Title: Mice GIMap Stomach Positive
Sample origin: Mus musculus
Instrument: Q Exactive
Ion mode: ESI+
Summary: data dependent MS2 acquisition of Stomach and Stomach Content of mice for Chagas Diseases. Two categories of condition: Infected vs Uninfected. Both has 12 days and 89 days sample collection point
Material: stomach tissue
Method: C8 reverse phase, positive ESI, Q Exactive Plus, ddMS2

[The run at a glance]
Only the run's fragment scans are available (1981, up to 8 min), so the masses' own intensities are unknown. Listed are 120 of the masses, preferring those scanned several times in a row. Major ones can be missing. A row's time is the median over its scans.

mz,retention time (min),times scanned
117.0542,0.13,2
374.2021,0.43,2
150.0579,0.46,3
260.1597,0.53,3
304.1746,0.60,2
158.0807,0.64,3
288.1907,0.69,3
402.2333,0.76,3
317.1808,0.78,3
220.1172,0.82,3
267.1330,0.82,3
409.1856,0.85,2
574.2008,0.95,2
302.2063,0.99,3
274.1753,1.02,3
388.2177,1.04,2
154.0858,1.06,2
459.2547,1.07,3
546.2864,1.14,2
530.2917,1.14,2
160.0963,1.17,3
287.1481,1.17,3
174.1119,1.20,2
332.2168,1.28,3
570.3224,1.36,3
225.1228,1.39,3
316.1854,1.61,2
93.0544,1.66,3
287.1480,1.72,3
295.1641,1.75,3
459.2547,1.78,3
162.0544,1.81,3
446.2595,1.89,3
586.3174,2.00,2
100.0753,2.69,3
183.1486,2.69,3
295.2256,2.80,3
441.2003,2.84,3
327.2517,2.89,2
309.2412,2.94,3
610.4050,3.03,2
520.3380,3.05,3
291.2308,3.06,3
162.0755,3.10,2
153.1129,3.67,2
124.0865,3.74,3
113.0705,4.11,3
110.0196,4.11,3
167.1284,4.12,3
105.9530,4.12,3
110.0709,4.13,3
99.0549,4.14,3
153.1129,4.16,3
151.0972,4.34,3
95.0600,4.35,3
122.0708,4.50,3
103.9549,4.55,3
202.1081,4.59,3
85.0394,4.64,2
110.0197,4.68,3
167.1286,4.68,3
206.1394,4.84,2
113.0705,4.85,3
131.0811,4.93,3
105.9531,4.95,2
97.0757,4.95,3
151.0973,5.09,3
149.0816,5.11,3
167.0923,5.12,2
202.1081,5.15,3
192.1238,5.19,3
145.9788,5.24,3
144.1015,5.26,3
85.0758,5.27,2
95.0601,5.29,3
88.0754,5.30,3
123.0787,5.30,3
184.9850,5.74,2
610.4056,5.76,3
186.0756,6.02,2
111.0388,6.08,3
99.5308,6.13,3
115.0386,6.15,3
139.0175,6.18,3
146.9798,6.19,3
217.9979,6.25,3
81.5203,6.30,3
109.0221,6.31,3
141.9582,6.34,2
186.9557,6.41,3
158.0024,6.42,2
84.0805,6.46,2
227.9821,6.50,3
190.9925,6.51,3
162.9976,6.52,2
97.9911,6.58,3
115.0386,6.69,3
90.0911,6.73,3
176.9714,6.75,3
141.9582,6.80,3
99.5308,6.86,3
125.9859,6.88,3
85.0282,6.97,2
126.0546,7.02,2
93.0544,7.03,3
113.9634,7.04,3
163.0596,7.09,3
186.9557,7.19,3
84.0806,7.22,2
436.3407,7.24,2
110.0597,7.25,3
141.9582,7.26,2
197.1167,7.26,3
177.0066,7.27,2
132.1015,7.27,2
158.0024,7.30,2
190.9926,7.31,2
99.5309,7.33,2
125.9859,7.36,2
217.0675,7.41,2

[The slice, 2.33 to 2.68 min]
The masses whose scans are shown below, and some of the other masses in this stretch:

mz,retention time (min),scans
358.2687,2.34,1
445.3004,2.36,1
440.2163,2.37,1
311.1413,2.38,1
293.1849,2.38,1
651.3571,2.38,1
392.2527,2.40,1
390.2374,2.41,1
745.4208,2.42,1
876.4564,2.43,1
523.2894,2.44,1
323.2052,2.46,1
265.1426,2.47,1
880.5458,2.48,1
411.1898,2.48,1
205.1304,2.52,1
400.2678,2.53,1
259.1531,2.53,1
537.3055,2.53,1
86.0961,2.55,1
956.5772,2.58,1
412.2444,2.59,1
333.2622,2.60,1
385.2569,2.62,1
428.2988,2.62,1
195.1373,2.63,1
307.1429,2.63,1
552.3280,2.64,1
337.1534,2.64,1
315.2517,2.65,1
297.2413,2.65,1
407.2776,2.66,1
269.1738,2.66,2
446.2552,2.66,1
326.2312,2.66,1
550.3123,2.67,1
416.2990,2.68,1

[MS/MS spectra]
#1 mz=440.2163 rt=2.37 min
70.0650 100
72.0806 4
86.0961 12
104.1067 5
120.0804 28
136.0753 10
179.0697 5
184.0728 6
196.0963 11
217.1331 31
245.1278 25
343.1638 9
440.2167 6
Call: C24H30N3O5+; most likely C24H29N3O5 as [M+H]+. No structure assigned. Estimated probability 0.90. Likely class: Carboxylic acids and derivatives.
Fragment ions:
70.0650 C4H8N+
72.0806 C4H10N+
86.0961 C5H12N+
104.1067 C5H14NO+
120.0804 C8H10N+
136.0753 C8H10NO+
179.0697 C10H11O3+
196.0963 C10H14NO3+
217.1331 C13H17N2O+
245.1278 C14H17N2O2+ loss of C10H13NO3
343.1638 C19H23N2O4+ loss of C5H7NO
440.2167 precursor
Possible structures for C24H29N3O5 [M+H]+ (probability):
COC(=O)C(Cc1ccc(O)cc1)NC(=O)C(Cc1ccccc1)NC(=O)C1CCCN1 (in silico): 11%
COc1ccc(CC(NC(=O)C(Cc2ccccc2)NC(=O)C2CCCN2)C(=O)O)cc1 (in silico): 8%
not listed: 81%

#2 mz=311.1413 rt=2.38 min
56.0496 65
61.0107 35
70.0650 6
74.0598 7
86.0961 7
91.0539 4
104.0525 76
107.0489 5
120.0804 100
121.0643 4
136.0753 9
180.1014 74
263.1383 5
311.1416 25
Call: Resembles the [M+H]+ spectrum of H-Met-Phe-OH (CSCCC(N)C(=O)NC(Cc1ccccc1)C(=O)O, m/z 297.1267); the precursor differs by +CH2. Ion C15H23N2O3S+, neutral C15H22N2O3S. The link is tentative.
Fragment ions:
56.0496 C3H6N+
61.0107 C2H5S+
70.0650 C4H8N+
74.0598 C3H8NO+
86.0961 C5H12N+
91.0539 C7H7+
104.0525 C4H10NS+
120.0804 C8H10N+ loss of C7H13NO3S
180.1014 C10H14NO2+ loss of C5H9NOS
263.1383 C14H19N2O3+ loss of CH4S
311.1416 precursor

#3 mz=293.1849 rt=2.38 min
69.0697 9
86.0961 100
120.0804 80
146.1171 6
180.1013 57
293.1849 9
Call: [M+H]+ of C16H24N2O3; probably COC(=O)C(Cc1ccccc1)NC(=O)C(N)CC(C)C or a near isomer. Estimated probability 0.70. Likely class: Carboxylic acids and derivatives.
Fragment ions:
69.0697 C5H9+
86.0961 C5H12N+
120.0804 C8H10N+ loss of C8H15NO3
146.1171 C7H16NO2+ loss of C9H9NO
180.1013 C10H14NO2+ loss of C6H11NO
293.1849 precursor

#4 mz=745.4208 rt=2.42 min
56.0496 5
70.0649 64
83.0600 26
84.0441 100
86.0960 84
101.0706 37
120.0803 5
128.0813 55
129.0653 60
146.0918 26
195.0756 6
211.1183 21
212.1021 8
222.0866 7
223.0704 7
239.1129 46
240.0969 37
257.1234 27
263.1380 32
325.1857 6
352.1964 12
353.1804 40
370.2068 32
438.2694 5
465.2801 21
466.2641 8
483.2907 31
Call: C36H57N8O9+; most likely C36H56N8O9 as [M+H]+. No structure assigned. Estimated probability 0.99. Likely class: Polypeptides.
Fragment ions:
56.0496 C3H6N+
70.0649 C4H8N+
83.0600 C4H7N2+
84.0441 C4H6NO+
86.0960 C5H12N+
101.0706 C4H9N2O+
120.0803 C8H10N+
128.0813 C5H10N3O+
129.0653 C5H9N2O2+
146.0918 C5H12N3O2+
195.0756 C9H11N2O3+
211.1183 C9H15N4O2+
212.1021 C9H14N3O3+
222.0866 C10H12N3O3+
223.0704 C10H11N2O4+
239.1129 C10H15N4O3+
240.0969 C10H14N3O4+
257.1234 C10H17N4O4+
263.1380 C14H19N2O3+
466.2641 C22H36N5O6+
483.2907 C22H39N6O6+

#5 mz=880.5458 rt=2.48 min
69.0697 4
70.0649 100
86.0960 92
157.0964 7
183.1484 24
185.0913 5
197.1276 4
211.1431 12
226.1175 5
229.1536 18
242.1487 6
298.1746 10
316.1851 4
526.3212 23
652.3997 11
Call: C42H74N9O11+; most likely C42H73N9O11 as [M+H]+. No structure assigned. Estimated probability 0.92. Likely class: Polypeptides.
Fragment ions:
69.0697 C5H9+
70.0649 C4H8N+
86.0960 C5H12N+
157.0964 C7H13N2O2+
183.1484 C10H19N2O+
185.0913 C8H13N2O3+
197.1276 C10H17N2O2+
211.1431 C11H19N2O2+
226.1175 C10H16N3O3+
229.1536 C11H21N2O3+
242.1487 C11H20N3O3+
298.1746 C14H24N3O4+
316.1851 C14H26N3O5+
652.3997 C31H54N7O8+

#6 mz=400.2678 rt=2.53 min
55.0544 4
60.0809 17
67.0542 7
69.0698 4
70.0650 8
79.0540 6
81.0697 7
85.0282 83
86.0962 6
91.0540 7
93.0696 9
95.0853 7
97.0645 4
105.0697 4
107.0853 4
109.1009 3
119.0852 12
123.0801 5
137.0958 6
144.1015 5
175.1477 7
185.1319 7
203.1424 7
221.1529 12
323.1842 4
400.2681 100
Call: Lipid: CAR 14:2;O2 (C21H37NO6, [M+H]+). The places of the oxygens and of any double bond are not determined.
Fragment ions:
55.0544 C4H7+
60.0809 C3H10N+
67.0542 C5H7+
69.0698 C5H9+
70.0650 C4H8N+
79.0540 C6H7+
81.0697 C6H9+
85.0282 C4H5O2+
86.0962 C5H12N+
91.0540 C7H7+
93.0696 C7H9+
95.0853 C7H11+
97.0645 C6H9O+
105.0697 C8H9+
107.0853 C8H11+
109.1009 C8H13+
119.0852 C9H11+
123.0801 C8H11O+
137.0958 C9H13O+
144.1015 C7H14NO2+
175.1477 C13H19+
185.1319 C14H17+
203.1424 C14H19O+
221.1529 C14H21O2+ loss of C7H17NO4
323.1842 C18H27O5+
400.2681 precursor

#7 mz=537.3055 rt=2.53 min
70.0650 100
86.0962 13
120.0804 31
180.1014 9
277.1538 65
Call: Ion formula C30H41N4O5+; adduct and structure open. Estimated probability 0.99.
Fragment ions:
70.0650 C4H8N+
86.0962 C5H12N+
120.0804 C8H10N+
180.1014 C10H14NO2+
277.1538 C15H21N2O3+

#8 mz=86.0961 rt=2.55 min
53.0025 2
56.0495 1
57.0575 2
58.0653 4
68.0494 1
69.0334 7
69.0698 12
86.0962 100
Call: C5H12N+; most likely C5H11N as [M+H]+. No structure assigned. Estimated probability 0.80.
Fragment ions:
56.0495 C3H6N+ loss of C2H6
58.0653 C3H8N+ loss of C2H4
69.0698 C5H9+ loss of NH3
86.0962 precursor
Possible structures for C5H11N [M+H]+ (probability):
pentan-2-imine, CCCC(C)=N: 15%
Piperidine, C1CCNCC1: 10%
not listed: 75%

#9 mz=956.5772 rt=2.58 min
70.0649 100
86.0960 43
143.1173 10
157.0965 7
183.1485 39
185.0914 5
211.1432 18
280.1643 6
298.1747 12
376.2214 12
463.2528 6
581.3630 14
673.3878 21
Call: Ion formula probably C48H78N9O11+. Estimated probability 0.51.
Fragment ions:
70.0649 C4H8N+
86.0960 C5H12N+
143.1173 C7H15N2O+
157.0965 C7H13N2O2+
183.1485 C10H19N2O+
185.0914 C8H13N2O3+
211.1432 C11H19N2O2+
280.1643 C14H22N3O3+
298.1747 C14H24N3O4+
376.2214 C20H30N3O4+

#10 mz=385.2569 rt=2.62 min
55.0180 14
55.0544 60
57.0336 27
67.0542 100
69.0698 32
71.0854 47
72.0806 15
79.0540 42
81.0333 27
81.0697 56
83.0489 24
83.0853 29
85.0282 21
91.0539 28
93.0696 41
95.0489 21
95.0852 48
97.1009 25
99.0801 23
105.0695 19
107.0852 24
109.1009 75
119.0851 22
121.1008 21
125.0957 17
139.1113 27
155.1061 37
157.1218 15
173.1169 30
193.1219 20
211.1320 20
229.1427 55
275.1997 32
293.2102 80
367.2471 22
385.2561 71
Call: A weak lead: MG 18:3;O2, C21H36O6, [M+H]+. Estimated probability 0.61.
Fragment ions:
55.0180 C3H3O+
55.0544 C4H7+
57.0336 C3H5O+
67.0542 C5H7+
69.0698 C5H9+
71.0854 C5H11+
79.0540 C6H7+
81.0333 C5H5O+
81.0697 C6H9+
83.0489 C5H7O+
83.0853 C6H11+
85.0282 C4H5O2+
91.0539 C7H7+
93.0696 C7H9+
95.0489 C6H7O+
95.0852 C7H11+
97.1009 C7H13+
99.0801 C6H11O+
105.0695 C8H9+
107.0852 C8H11+
109.1009 C8H13+
119.0851 C9H11+
121.1008 C9H13+
125.0957 C8H13O+
139.1113 C9H15O+
155.1061 C9H15O2+
157.1218 C9H17O2+
173.1169 C9H17O3+
193.1219 C12H17O2+ loss of C9H20O4
211.1320 C12H19O3+ loss of C9H18O3
229.1427 C12H21O4+ loss of C9H16O2
275.1997 C18H27O2+
293.2102 C18H29O3+ loss of C3H8O3
367.2471 C21H35O5+ loss of H2O
385.2561 precursor

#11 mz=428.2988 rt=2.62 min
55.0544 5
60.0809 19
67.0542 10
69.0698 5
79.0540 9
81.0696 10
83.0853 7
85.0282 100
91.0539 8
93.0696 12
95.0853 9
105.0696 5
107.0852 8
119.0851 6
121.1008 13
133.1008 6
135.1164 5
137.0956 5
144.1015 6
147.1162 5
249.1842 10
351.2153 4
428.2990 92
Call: CAR 16:2;O2, C23H41NO6, [M+H]+; acylcarnitine by its class-specific fragments.
Fragment ions:
55.0544 C4H7+
60.0809 C3H10N+
67.0542 C5H7+
69.0698 C5H9+
79.0540 C6H7+
81.0696 C6H9+
83.0853 C6H11+
85.0282 C4H5O2+
91.0539 C7H7+
93.0696 C7H9+
95.0853 C7H11+
105.0696 C8H9+
107.0852 C8H11+
119.0851 C9H11+
121.1008 C9H13+
133.1008 C10H13+
135.1164 C10H15+
137.0956 C9H13O+
144.1015 C7H14NO2+
147.1162 C11H15+
249.1842 C16H25O2+ loss of C7H17NO4
351.2153 C20H31O5+
428.2990 precursor

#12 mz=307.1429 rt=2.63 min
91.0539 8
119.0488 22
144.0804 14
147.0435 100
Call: [M+H]+ of C19H18N2O2; best candidate, uncertain: O=C(C=Cc1ccc(O)cc1)NCCc1c[nH]c2ccccc12. Estimated probability 0.55. Likely class: Indoles and derivatives.
Fragment ions:
91.0539 C7H7+
119.0488 C8H7O+ loss of C11H12N2O
144.0804 C10H10N+ loss of C9H9NO2
147.0435 C9H7O2+ loss of C10H12N2
Possible structures for C19H18N2O2 [M+H]+ (probability):
O=C(C=Cc1ccc(O)cc1)NCCc1c[nH]c2ccccc12: 55%
O=C(C=Cc1ccc(O)cc1)NCCc1cc2ccccc2[nH]1: 3%
not listed: 42%

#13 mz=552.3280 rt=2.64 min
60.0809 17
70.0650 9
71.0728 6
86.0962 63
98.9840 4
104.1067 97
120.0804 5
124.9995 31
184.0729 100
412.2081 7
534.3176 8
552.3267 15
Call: A weak lead: LPC 18:2;O2, C26H50NO9P, [M+H]+. Estimated probability 0.89.
Fragment ions:
60.0809 C3H10N+
70.0650 C4H8N+
86.0962 C5H12N+
98.9840 H4O4P+
104.1067 C5H14NO+
120.0804 C8H10N+
124.9995 C2H6O4P+
184.0729 C5H15NO4P+
412.2081 C17H35NO8P+ loss of C9H16O
534.3176 C26H49NO8P+ loss of H2O
552.3267 precursor

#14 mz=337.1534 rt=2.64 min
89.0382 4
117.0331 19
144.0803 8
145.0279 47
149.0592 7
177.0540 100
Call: [M+H]+ of C20H20N2O3, probably COc1cc(C=CC(=O)NCCc2c[nH]c3ccccc23)ccc1O. Estimated probability 0.77.
Fragment ions:
89.0382 C7H5+
117.0331 C8H5O+
144.0803 C10H10N+ (*CCc1c[nH]c2ccccc12)
145.0279 C9H5O2+ loss of C11H16N2O
149.0592 C9H9O2+ (*C=Cc1ccc(O)c(OC)c1)
177.0540 C10H9O3+ feruloyl acylium
Possible structures for C20H20N2O3 [M+H]+ (probability):
COc1cc(C=CC(=O)NCCc2c[nH]c3ccccc23)ccc1O: 77%
not listed: 23%

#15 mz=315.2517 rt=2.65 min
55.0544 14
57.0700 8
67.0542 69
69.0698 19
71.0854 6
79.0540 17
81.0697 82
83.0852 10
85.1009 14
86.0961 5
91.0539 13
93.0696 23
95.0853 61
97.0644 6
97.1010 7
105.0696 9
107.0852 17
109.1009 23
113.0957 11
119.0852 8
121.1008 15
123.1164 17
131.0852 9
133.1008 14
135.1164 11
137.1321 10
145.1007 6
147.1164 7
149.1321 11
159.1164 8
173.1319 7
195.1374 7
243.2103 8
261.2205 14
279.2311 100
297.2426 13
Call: C18H35O4+; most likely C18H34O4 as [M+H]+. No structure assigned. Estimated probability 0.92. Likely class: Fatty Acyls.
Fragment ions:
55.0544 C4H7+
57.0700 C4H9+
67.0542 C5H7+
69.0698 C5H9+
71.0854 C5H11+
79.0540 C6H7+
81.0697 C6H9+
83.0852 C6H11+
85.1009 C6H13+
91.0539 C7H7+
93.0696 C7H9+
95.0853 C7H11+
97.0644 C6H9O+
97.1010 C7H13+
105.0696 C8H9+
107.0852 C8H11+
109.1009 C8H13+
113.0957 C7H13O+
119.0852 C9H11+
121.1008 C9H13+
123.1164 C9H15+ loss of C9H20O4
131.0852 C10H11+
133.1008 C10H13+
135.1164 C10H15+
137.1321 C10H17+ loss of C8H18O4
145.1007 C11H13+
147.1164 C11H15+
149.1321 C11H17+
159.1164 C12H15+
173.1319 C13H17+
243.2103 C18H27+
261.2205 C18H29O+ loss of 3 H2O
279.2311 C18H31O2+ loss of 2 H2O

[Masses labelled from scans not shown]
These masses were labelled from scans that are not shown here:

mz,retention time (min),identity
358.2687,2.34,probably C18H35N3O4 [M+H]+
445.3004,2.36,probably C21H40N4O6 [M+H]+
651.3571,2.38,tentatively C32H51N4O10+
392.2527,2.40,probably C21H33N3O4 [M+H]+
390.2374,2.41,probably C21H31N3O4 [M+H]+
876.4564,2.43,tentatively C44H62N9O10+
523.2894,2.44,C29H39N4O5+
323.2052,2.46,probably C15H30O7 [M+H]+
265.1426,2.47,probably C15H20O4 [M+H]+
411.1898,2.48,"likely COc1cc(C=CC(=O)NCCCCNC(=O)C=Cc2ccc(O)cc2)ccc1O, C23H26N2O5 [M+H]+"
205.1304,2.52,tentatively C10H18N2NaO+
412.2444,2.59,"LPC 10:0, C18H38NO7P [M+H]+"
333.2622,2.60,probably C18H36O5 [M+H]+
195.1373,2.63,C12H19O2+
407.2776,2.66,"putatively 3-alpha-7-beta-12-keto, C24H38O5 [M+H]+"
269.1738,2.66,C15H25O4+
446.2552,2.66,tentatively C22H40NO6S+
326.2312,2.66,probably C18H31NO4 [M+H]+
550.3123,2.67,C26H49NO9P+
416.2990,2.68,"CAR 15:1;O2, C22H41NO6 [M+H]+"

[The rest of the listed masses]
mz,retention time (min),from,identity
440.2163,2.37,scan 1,probably C24H29N3O5 [M+H]+
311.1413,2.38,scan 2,probably C15H22N2O3S [M+H]+
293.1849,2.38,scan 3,"likely COC(=O)C(Cc1ccccc1)NC(=O)C(N)CC(C)C or an isomer, C16H24N2O3 [M+H]+"
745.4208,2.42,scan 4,probably C36H56N8O9 [M+H]+
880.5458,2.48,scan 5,probably C42H73N9O11 [M+H]+
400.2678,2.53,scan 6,"CAR 14:2;O2, C21H37NO6 [M+H]+"
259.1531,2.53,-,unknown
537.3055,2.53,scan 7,C30H41N4O5+
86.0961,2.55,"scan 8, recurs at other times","probably C5H11N [M+H]+ (perhaps background, or a peak's tail)"
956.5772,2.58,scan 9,tentatively C48H78N9O11+
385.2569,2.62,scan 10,"tentatively MG 18:3;O2, C21H36O6 [M+H]+"
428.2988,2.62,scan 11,"CAR 16:2;O2, C23H41NO6 [M+H]+"
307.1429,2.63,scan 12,"tentatively O=C(C=Cc1ccc(O)cc1)NCCc1c[nH]c2ccccc12, C19H18N2O2 [M+H]+"
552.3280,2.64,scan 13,"tentatively LPC 18:2;O2, C26H50NO9P [M+H]+"
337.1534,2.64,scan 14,"likely COc1cc(C=CC(=O)NCCc2c[nH]c3ccccc23)ccc1O, C20H20N2O3 [M+H]+"
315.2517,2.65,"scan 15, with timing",probably [M+H-H2O]+ of the molecule that gives 333.2622 (C18H36O5)
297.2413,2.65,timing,probably [M+H-2H2O]+ of the molecule that gives 333.2622 (C18H36O5)

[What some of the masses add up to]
- At 2.60 min, 3 masses probably come from one molecule, C18H36O5: 333.2622 [M+H]+, 315.2517 [M+H-H2O]+ and 297.2413 [M+H-2H2O]+.